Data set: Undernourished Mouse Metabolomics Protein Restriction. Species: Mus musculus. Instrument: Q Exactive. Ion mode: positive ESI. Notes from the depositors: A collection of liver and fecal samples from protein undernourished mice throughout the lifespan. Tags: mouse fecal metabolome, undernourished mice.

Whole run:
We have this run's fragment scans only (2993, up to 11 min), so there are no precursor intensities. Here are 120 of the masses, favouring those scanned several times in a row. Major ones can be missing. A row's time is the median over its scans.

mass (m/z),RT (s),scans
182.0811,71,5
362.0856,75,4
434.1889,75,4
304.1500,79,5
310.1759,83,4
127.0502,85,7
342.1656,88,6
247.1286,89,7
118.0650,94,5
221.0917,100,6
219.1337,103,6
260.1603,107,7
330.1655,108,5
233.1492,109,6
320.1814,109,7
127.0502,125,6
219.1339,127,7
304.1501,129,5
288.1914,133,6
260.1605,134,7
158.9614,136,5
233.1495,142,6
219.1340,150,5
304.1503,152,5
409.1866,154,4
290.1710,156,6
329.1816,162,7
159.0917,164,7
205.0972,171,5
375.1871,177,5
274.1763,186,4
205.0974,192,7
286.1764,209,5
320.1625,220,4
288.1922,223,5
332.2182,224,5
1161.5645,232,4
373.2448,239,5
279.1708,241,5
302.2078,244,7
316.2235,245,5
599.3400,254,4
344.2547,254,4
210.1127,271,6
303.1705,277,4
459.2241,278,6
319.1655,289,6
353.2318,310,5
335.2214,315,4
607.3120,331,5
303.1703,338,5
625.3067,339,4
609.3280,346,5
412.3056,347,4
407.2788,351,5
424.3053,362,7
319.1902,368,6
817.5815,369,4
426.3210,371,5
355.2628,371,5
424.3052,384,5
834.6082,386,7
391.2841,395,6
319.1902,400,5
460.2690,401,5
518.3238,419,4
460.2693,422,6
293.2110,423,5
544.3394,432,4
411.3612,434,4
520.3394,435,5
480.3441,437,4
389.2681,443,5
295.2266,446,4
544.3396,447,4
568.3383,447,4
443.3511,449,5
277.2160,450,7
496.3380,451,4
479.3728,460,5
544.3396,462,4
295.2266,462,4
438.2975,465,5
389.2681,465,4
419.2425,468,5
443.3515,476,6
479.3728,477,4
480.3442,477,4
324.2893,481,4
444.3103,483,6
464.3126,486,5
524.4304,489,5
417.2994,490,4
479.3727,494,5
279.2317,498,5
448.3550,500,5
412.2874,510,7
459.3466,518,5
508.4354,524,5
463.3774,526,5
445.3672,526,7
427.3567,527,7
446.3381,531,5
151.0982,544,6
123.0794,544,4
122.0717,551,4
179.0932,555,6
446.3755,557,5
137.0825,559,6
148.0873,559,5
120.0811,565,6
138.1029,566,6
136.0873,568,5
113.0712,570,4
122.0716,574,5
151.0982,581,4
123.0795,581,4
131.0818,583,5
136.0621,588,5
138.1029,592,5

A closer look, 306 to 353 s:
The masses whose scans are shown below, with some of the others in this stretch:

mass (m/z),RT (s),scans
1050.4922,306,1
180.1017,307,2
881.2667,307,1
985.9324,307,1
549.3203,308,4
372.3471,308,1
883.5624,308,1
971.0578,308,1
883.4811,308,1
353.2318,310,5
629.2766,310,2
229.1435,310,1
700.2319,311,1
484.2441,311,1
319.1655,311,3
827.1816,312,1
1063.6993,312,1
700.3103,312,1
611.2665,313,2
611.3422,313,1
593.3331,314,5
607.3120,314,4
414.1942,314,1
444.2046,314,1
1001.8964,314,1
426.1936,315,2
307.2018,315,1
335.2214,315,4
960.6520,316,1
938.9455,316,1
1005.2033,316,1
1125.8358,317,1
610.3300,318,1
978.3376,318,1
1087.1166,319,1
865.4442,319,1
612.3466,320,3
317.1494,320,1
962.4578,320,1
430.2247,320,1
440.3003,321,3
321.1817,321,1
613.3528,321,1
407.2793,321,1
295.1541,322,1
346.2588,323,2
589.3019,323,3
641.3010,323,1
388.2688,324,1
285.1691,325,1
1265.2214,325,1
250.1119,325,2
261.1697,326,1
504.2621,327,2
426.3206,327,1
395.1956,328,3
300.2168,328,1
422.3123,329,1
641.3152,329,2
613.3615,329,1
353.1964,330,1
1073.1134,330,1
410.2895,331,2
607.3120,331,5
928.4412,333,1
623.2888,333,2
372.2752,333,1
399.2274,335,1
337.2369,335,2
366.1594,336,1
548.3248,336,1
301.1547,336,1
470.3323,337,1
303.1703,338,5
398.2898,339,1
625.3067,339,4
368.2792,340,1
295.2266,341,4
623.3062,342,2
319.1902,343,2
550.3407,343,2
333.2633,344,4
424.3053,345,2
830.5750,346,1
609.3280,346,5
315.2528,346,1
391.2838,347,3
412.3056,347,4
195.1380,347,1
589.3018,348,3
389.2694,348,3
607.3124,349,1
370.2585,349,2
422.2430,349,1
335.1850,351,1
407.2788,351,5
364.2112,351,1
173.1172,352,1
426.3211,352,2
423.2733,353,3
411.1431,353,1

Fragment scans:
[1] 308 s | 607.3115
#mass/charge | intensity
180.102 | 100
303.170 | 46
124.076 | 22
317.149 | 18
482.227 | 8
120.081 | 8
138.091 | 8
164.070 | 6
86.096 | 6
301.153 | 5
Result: C33H43N4O7+; most likely C33H42N4O7 as [M+H]+. No structure assigned. Confidence 0.79. Likely class: Tetrapyrroles and derivatives.

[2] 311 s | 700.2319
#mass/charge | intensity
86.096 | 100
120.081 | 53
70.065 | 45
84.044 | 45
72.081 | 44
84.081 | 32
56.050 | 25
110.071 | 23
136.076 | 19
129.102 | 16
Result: Small ions: 120.081 C8H10N+, 86.096 C5H12N+, 84.044 C4H6NO+, 72.081 C4H10N+, 70.065 C4H8N+.

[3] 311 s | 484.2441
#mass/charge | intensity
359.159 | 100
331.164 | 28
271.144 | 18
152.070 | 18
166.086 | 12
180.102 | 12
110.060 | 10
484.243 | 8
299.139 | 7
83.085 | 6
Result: C26H34N3O6+; most likely C26H33N3O6 as [M+H]+. No structure assigned. Confidence 0.88. Likely class: Tetrapyrroles and derivatives.

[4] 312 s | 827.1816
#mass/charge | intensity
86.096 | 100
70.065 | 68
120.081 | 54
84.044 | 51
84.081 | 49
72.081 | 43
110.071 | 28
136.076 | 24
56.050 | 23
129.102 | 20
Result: Small ions: 120.081 C8H10N+, 86.096 C5H12N+, 84.081 C5H10N+, 84.044 C4H6NO+, 70.065 C4H8N+.

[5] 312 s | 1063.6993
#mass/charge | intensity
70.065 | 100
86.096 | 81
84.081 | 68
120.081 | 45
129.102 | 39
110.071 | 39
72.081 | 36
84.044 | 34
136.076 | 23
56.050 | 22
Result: Small ions: 129.102 C6H13N2O+, 120.081 C8H10N+, 86.096 C5H12N+, 84.081 C5H10N+, 70.065 C4H8N+.

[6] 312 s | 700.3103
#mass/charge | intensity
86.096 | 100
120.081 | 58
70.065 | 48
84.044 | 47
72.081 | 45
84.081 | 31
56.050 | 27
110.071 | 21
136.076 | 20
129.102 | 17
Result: Small ions: 120.081 C8H10N+, 86.096 C5H12N+, 84.044 C4H6NO+, 72.081 C4H10N+, 70.065 C4H8N+. Formula candidates: C32H50N3O12S+, score 0.14.

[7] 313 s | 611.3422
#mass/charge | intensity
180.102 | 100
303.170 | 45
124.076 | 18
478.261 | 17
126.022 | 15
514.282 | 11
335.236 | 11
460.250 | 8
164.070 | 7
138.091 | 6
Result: Small ions: 138.091 C8H12NO+, 124.076 C7H10NO+.

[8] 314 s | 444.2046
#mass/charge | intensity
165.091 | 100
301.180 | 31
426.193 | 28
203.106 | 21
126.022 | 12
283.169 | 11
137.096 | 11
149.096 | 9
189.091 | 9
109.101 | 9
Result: Best ion formula, uncertain: C21H34NO7S+. This ion alone may not settle the call. Confidence 0.81.

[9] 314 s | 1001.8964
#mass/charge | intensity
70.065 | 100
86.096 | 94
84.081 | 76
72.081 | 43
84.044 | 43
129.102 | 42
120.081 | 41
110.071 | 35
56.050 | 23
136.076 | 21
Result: Small ions: 86.096 C5H12N+, 84.081 C5H10N+, 84.044 C4H6NO+, 72.081 C4H10N+, 70.065 C4H8N+.

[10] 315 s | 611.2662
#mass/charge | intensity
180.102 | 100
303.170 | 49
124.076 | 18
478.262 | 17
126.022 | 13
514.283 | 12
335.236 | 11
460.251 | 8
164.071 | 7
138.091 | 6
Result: C26H47N2O10S2+; most likely C26H43NO10S2 as [M+NH4]+. No structure assigned. A better scan would help confirm this. Confidence 0.79.

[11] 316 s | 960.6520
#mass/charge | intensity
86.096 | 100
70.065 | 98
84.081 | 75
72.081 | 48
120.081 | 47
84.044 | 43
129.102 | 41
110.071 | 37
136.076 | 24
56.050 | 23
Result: Small ions: 120.081 C8H10N+, 86.096 C5H12N+, 84.081 C5H10N+, 72.081 C4H10N+, 70.065 C4H8N+.

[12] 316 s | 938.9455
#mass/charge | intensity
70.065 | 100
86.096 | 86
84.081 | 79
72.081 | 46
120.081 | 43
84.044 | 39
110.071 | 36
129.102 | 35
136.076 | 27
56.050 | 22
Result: Small ions: 120.081 C8H10N+, 86.096 C5H12N+, 84.081 C5H10N+, 72.081 C4H10N+, 70.065 C4H8N+.

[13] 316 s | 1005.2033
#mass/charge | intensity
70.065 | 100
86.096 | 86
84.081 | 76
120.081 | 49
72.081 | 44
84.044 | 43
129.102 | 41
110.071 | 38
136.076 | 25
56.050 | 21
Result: Small ions: 120.081 C8H10N+, 86.096 C5H12N+, 84.081 C5H10N+, 72.081 C4H10N+, 70.065 C4H8N+.

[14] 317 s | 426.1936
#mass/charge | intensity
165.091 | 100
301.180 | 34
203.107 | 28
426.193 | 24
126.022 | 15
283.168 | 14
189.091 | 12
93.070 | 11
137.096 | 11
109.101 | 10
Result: C21H32NO6S+; most likely C21H31NO6S as [M+H]+. No structure assigned. Confidence 0.81.

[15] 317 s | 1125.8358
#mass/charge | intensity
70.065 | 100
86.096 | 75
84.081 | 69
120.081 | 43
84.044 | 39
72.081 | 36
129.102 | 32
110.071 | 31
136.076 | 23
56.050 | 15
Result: Small ions: 120.081 C8H10N+, 86.096 C5H12N+, 84.081 C5H10N+, 84.044 C4H6NO+, 70.065 C4H8N+.

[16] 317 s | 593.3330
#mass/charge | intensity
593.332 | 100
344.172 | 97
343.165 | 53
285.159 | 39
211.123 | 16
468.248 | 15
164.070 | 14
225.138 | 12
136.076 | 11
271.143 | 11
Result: C33H45N4O6+; most likely C33H44N4O6 as [M+H]+. No structure assigned. Confidence 0.74. Likely class: Tetrapyrroles and derivatives.
Structure candidates for C33H44N4O6 [M+H]+, most likely first: 17% CCC1=C(C)C(CC2=NC(=Cc3[nH]c(CC4NC(=O)C(C)C4CC)c(C)c3CCC(=O)O)C(CCC(=O)O)=C2C)NC1=O (in silico) | 83% other

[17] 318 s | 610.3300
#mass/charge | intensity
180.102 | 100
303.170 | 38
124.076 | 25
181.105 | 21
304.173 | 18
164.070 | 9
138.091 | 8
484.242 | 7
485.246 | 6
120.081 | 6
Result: Small ions: 138.091 C8H12NO+, 124.076 C7H10NO+, 120.081 C8H10N+. Formula candidates: C34H48N3O5S+, score 0.14.

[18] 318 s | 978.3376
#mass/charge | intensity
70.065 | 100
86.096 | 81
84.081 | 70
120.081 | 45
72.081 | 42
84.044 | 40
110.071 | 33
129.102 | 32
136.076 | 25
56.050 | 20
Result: Small ions: 120.081 C8H10N+, 86.096 C5H12N+, 84.081 C5H10N+, 72.081 C4H10N+, 70.065 C4H8N+.

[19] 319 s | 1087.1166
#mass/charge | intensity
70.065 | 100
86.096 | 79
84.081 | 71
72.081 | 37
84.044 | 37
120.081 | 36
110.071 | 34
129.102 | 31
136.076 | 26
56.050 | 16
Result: Small ions: 86.096 C5H12N+, 84.081 C5H10N+, 84.044 C4H6NO+, 72.081 C4H10N+, 70.065 C4H8N+.

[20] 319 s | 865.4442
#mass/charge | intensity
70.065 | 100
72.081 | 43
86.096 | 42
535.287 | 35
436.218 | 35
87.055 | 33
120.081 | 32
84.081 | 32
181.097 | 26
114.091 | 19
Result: Small ions: 120.081 C8H10N+, 87.055 C3H7N2O+, 86.096 C5H12N+, 72.081 C4H10N+, 70.065 C4H8N+.

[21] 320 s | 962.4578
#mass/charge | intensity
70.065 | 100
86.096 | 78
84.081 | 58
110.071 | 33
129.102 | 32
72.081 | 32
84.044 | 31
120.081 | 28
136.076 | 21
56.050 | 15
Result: Small ions: 129.102 C6H13N2O+, 110.071 C5H8N3+, 86.096 C5H12N+, 84.081 C5H10N+, 70.065 C4H8N+.

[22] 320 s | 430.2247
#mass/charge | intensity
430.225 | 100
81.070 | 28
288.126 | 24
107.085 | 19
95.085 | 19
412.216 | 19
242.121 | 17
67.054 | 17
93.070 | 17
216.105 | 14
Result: Best ion formula, uncertain: C21H36NO6S+. Confidence 0.55.

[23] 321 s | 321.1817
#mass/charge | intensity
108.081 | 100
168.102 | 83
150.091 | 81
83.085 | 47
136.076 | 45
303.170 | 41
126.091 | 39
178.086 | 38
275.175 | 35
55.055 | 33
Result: Mass differences fit H2O to 303.170, CH2O2 to 275.175. C17H25N2O4+; most likely C17H24N2O4 as [M+H]+. No structure assigned. Confidence 0.90.

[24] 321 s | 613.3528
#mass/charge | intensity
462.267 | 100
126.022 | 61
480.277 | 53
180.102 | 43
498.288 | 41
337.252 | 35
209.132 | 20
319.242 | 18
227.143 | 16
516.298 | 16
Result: No annotation.

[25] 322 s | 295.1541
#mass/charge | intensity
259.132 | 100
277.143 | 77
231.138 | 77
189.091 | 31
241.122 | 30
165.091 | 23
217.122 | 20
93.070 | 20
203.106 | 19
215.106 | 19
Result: C16H23O5+; most likely C16H22O5 as [M+H]+. No structure assigned. Confidence 0.75.
Structure candidates for C16H22O5 [M+H]+, most likely first: 48% Tocopheronic acid, CC1=C(C)C(=O)C(CCC(C)(O)CCC(=O)O)=C(C)C1=O | 52% other

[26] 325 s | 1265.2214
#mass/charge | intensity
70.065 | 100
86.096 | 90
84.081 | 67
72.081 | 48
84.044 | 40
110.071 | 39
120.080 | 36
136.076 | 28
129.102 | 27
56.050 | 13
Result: Small ions: 86.096 C5H12N+, 84.081 C5H10N+, 84.044 C4H6NO+, 72.081 C4H10N+, 70.065 C4H8N+.

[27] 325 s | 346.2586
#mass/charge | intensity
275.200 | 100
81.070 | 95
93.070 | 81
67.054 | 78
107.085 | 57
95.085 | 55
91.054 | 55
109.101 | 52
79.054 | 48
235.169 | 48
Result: C18H36NO5+; most likely C18H32O5 as [M+NH4]+. No structure assigned. Confidence 0.95.

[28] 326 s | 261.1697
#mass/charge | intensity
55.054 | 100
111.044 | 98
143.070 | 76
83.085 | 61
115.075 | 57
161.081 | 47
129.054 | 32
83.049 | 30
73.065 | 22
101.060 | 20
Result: C13H25O5+; most likely C13H24O5 as [M+H]+. No structure assigned. Confidence 1.00.
Structure candidates for C13H24O5 [M+H]+, most likely first: 45% 6-O-(6-hydroxyhexyl) 1-O-methyl hexanedioate, COC(=O)CCCCC(=O)OCCCCCCO | 6% O=C(O)CCCCCC(=O)OCCCCCCO (in silico) | 49% other

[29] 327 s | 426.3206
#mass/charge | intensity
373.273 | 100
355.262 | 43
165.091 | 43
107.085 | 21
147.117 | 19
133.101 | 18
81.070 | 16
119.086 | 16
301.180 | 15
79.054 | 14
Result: Level 3: C24H40O5 | [M+NH4]+ | cholic acid or isomer | C(=O)(O)CCC(C)C1CCC2C3C(O)CC4CC(O)CCC4(C)C3CC(O)C12C. Belongs to Lipids and lipid-like molecules > Steroids and steroid derivatives.

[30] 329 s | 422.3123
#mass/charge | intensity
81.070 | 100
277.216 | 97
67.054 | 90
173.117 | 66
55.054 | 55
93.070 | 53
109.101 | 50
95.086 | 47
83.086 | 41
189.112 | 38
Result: Ion formula C21H44NO7+; adduct and structure open. Confidence 0.97. Likely class: Fatty Acyls.

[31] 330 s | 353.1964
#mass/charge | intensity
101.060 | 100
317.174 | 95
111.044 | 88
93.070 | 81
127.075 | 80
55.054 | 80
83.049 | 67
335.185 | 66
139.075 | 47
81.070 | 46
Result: Mass differences fit H2O to 335.185, 2 H2O to 317.174. Small ions: 127.075 C7H11O2+, 111.044 C6H7O2+, 101.060 C5H9O2+, 93.070 C7H9+, 55.054 C4H7+. Formula candidates: C19H29O6+, score 0.90. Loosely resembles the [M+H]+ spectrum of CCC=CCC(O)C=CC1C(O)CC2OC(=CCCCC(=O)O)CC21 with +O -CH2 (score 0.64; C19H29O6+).

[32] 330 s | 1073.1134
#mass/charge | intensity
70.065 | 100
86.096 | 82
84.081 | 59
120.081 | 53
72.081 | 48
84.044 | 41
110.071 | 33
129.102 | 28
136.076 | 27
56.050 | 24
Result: Small ions: 120.081 C8H10N+, 86.096 C5H12N+, 84.081 C5H10N+, 72.081 C4H10N+, 70.065 C4H8N+.

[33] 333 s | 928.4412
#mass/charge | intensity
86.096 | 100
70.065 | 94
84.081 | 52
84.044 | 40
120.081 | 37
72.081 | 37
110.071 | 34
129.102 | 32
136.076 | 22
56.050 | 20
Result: Small ions: 120.081 C8H10N+, 86.096 C5H12N+, 84.081 C5H10N+, 84.044 C4H6NO+, 70.065 C4H8N+.

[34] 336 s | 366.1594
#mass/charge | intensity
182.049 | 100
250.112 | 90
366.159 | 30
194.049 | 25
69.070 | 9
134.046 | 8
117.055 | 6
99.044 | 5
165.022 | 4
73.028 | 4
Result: C16H24N5O3S+; most likely C16H23N5O3S as [M+H]+. No structure assigned. Confidence 0.93. Likely class: Purine nucleosides.
Structure candidates for C16H23N5O3S [M+H]+, most likely first: 19% CSc1nc(NCC=C(C)C)c2ncn(C3CC(O)C(CO)O3)c2n1 (in silico) | 81% other

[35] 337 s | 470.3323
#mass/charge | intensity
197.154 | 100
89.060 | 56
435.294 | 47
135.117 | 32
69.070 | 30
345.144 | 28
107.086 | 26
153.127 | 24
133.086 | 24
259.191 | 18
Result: C22H48NO9+; most likely C22H44O9 as [M+NH4]+. No structure assigned. Confidence 0.96.
Structure candidates for C22H44O9 [M+NH4]+, most likely first: 12% O=C(CCCCCCCCCO)OCCOCCOCCOCCOCCOCCO (in silico) | 88% other

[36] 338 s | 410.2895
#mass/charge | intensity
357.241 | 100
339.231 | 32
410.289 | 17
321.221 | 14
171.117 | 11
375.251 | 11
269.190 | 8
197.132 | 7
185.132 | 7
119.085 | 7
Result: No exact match. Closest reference: 3-Dehydrocholic acid, CC(CCC(=O)O)C1CCC2C3C(O)CC4CC(=O)CCC4(C)C3CC(O)C12C ([M+NH4]+ 424.3057), shifted by -14.0157 (-CH2). Ion C23H40NO5+, neutral C23H36O5. The formula is firmer than the structure.

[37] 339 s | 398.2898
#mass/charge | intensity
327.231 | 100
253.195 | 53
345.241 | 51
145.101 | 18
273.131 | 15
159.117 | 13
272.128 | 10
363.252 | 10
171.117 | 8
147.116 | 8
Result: Ion formula C22H40NO5+; adduct and structure open. Confidence 1.00. Likely class: Steroids and steroid derivatives.

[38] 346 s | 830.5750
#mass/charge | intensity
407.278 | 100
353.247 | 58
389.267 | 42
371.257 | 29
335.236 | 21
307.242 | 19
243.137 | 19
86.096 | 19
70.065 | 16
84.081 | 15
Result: C48H80NO10+; most likely C24H38O5 as [2M+NH4]+. No structure assigned. This ion alone may not settle the call. Confidence 0.73.

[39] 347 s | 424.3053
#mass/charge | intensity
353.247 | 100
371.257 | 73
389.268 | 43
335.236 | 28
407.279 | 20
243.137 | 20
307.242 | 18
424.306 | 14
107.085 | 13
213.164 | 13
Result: Elutes with scan 38, and together they fit one molecule, C24H38O5, as [2M+NH4]+ there and [M+NH4]+ here. Mass differences fit NH3 to 407.279, H2O + NH3 to 389.268. Likely 3-alpha-7-beta-12-keto, CC(CCC(=O)O)C1CCC2C3C(O)CC4CC(O)CCC4(C)C3CC(=O)C12C or a close isomer (C24H38O5, [M+NH4]+). Confidence 0.82. Likely class: Steroids and steroid derivatives.
Structure candidates for C24H38O5 [M+NH4]+, most likely first: 29% 3-alpha-7-beta-12-keto, CC(CCC(=O)O)C1CCC2C3C(O)CC4CC(O)CCC4(C)C3CC(=O)C12C | 5% CC(CCC(=O)O)C1CCC2C3C(=O)C(O)C4CC(O)CCC4(C)C3CCC12C | 4% 3alpha,12beta-Dihydroxy-11-oxo-5beta-cholan-24-oic Acid, CC(CCC(=O)O)C1CCC2C3CCC4CC(O)CCC4(C)C3C(=O)C(O)C12C | 3% CC(CCC(=O)O)C1CCC2C3OC(=O)CC4CC(O)CCC4(C)C3CCC12C | 3% CC(CCC(=O)O)C1CC(=O)C2C3CCC4CC(O)CCC4(C)C3CC(O)C12C | 56% other

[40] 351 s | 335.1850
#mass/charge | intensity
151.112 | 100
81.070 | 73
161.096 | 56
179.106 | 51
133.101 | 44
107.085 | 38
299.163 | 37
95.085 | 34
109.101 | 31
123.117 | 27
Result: Ion formula C19H27O5+; adduct and structure open. Confidence 0.99.

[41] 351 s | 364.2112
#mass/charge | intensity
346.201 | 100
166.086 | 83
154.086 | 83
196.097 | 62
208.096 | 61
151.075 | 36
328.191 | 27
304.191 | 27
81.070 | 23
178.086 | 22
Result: C20H30NO5+; most likely C20H29NO5 as [M+H]+. No structure assigned. Confidence 0.74.

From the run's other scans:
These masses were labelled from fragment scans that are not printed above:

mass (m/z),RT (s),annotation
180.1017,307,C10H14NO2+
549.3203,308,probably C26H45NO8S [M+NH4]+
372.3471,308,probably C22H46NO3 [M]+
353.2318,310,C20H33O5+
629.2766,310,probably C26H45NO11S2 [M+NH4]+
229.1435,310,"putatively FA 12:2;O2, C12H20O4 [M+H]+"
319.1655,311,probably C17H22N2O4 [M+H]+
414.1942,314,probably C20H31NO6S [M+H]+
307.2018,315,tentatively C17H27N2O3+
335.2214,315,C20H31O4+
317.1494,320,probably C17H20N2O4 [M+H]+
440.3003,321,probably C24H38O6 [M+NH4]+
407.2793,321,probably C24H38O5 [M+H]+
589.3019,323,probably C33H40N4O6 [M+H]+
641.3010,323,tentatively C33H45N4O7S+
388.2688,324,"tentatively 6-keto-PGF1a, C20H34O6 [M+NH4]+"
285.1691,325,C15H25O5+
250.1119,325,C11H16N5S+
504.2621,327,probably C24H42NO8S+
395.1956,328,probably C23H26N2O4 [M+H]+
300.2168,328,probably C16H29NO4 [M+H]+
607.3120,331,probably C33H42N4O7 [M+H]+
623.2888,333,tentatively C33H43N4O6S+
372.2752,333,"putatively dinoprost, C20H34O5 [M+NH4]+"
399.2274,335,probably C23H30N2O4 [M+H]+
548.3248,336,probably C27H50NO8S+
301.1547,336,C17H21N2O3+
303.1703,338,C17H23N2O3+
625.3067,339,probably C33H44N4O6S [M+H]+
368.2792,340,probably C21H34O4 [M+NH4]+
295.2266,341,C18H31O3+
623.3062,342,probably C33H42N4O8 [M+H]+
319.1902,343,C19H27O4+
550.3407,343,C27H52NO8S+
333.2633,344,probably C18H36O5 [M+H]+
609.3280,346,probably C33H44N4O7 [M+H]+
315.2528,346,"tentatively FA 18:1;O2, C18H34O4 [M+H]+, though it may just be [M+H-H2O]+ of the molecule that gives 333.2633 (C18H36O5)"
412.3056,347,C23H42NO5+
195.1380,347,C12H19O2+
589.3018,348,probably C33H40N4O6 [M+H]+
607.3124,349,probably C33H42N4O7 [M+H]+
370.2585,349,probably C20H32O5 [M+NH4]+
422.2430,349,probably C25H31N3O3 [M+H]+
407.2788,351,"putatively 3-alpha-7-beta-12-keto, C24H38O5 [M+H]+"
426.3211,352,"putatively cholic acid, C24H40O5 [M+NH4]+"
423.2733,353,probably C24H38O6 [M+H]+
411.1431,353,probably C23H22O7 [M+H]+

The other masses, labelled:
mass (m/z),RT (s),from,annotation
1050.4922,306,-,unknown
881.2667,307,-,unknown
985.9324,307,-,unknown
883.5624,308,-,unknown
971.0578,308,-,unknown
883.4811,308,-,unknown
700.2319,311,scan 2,unknown
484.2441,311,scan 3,probably C26H33N3O6 [M+H]+
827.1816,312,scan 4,unknown
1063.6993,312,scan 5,unknown
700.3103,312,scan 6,unknown
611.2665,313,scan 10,probably C26H43NO10S2 [M+NH4]+
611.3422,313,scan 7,unknown
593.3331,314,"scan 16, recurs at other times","probably C33H44N4O6 [M+H]+ (perhaps background, or a peak's tail)"
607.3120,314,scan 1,probably C33H42N4O7 [M+H]+
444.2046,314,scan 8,tentatively C21H34NO7S+
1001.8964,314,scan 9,unknown
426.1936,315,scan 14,probably C21H31NO6S [M+H]+
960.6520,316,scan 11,unknown
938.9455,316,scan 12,unknown
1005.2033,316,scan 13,unknown
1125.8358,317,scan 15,unknown
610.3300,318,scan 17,unknown
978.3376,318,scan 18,unknown
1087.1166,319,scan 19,unknown
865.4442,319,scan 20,unknown
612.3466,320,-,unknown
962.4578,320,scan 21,unknown
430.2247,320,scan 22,tentatively C21H36NO6S+
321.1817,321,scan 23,probably C17H24N2O4 [M+H]+
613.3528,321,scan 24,unknown
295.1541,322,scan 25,probably C16H22O5 [M+H]+
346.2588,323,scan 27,probably C18H32O5 [M+NH4]+
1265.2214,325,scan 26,unknown
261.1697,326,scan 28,probably C13H24O5 [M+H]+
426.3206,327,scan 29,"tentatively cholic acid or an isomer, C24H40O5 [M+NH4]+"
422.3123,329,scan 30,C21H44NO7+
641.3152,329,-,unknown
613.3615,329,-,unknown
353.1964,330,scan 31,unknown
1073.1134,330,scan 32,unknown
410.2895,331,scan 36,probably C23H36O5 [M+NH4]+
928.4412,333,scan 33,unknown
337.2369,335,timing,probably [M+H-H2O]+ of the molecule that gives 372.2752 (putatively dinoprost)
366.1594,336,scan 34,probably C16H23N5O3S [M+H]+
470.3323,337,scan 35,probably C22H44O9 [M+NH4]+
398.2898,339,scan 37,C22H40NO5+
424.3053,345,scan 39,"likely 3-alpha-7-beta-12-keto or an isomer, C24H38O5 [M+NH4]+"
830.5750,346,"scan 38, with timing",probably [2M+NH4]+ of the molecule that gives 424.3053 (likely 3-alpha-7-beta-12-keto or an isomer)
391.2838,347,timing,probably [M+H-H2O]+ of the molecule that gives 426.3211 (putatively cholic acid)
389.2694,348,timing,probably [M+H-H2O]+ of the molecule that gives 424.3053 (likely 3-alpha-7-beta-12-keto or an isomer)
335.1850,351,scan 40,C19H27O5+
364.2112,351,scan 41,probably C20H29NO5 [M+H]+
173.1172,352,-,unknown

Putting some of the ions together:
- At 333 s, 2 masses probably come from one molecule, putatively dinoprost (C20H34O5): 372.2752 [M+NH4]+ and 337.2369 [M+H-H2O]+.
- At 345 s, 3 masses probably come from one molecule, likely 3-alpha-7-beta-12-keto or an isomer (C24H38O5): 424.3053 [M+NH4]+, 389.2694 [M+H-H2O]+ and 830.5750 [2M+NH4]+.
- At 352 s, 2 masses probably come from one molecule, putatively cholic acid (C24H40O5): 426.3211 [M+NH4]+ and 391.2838 [M+H-H2O]+.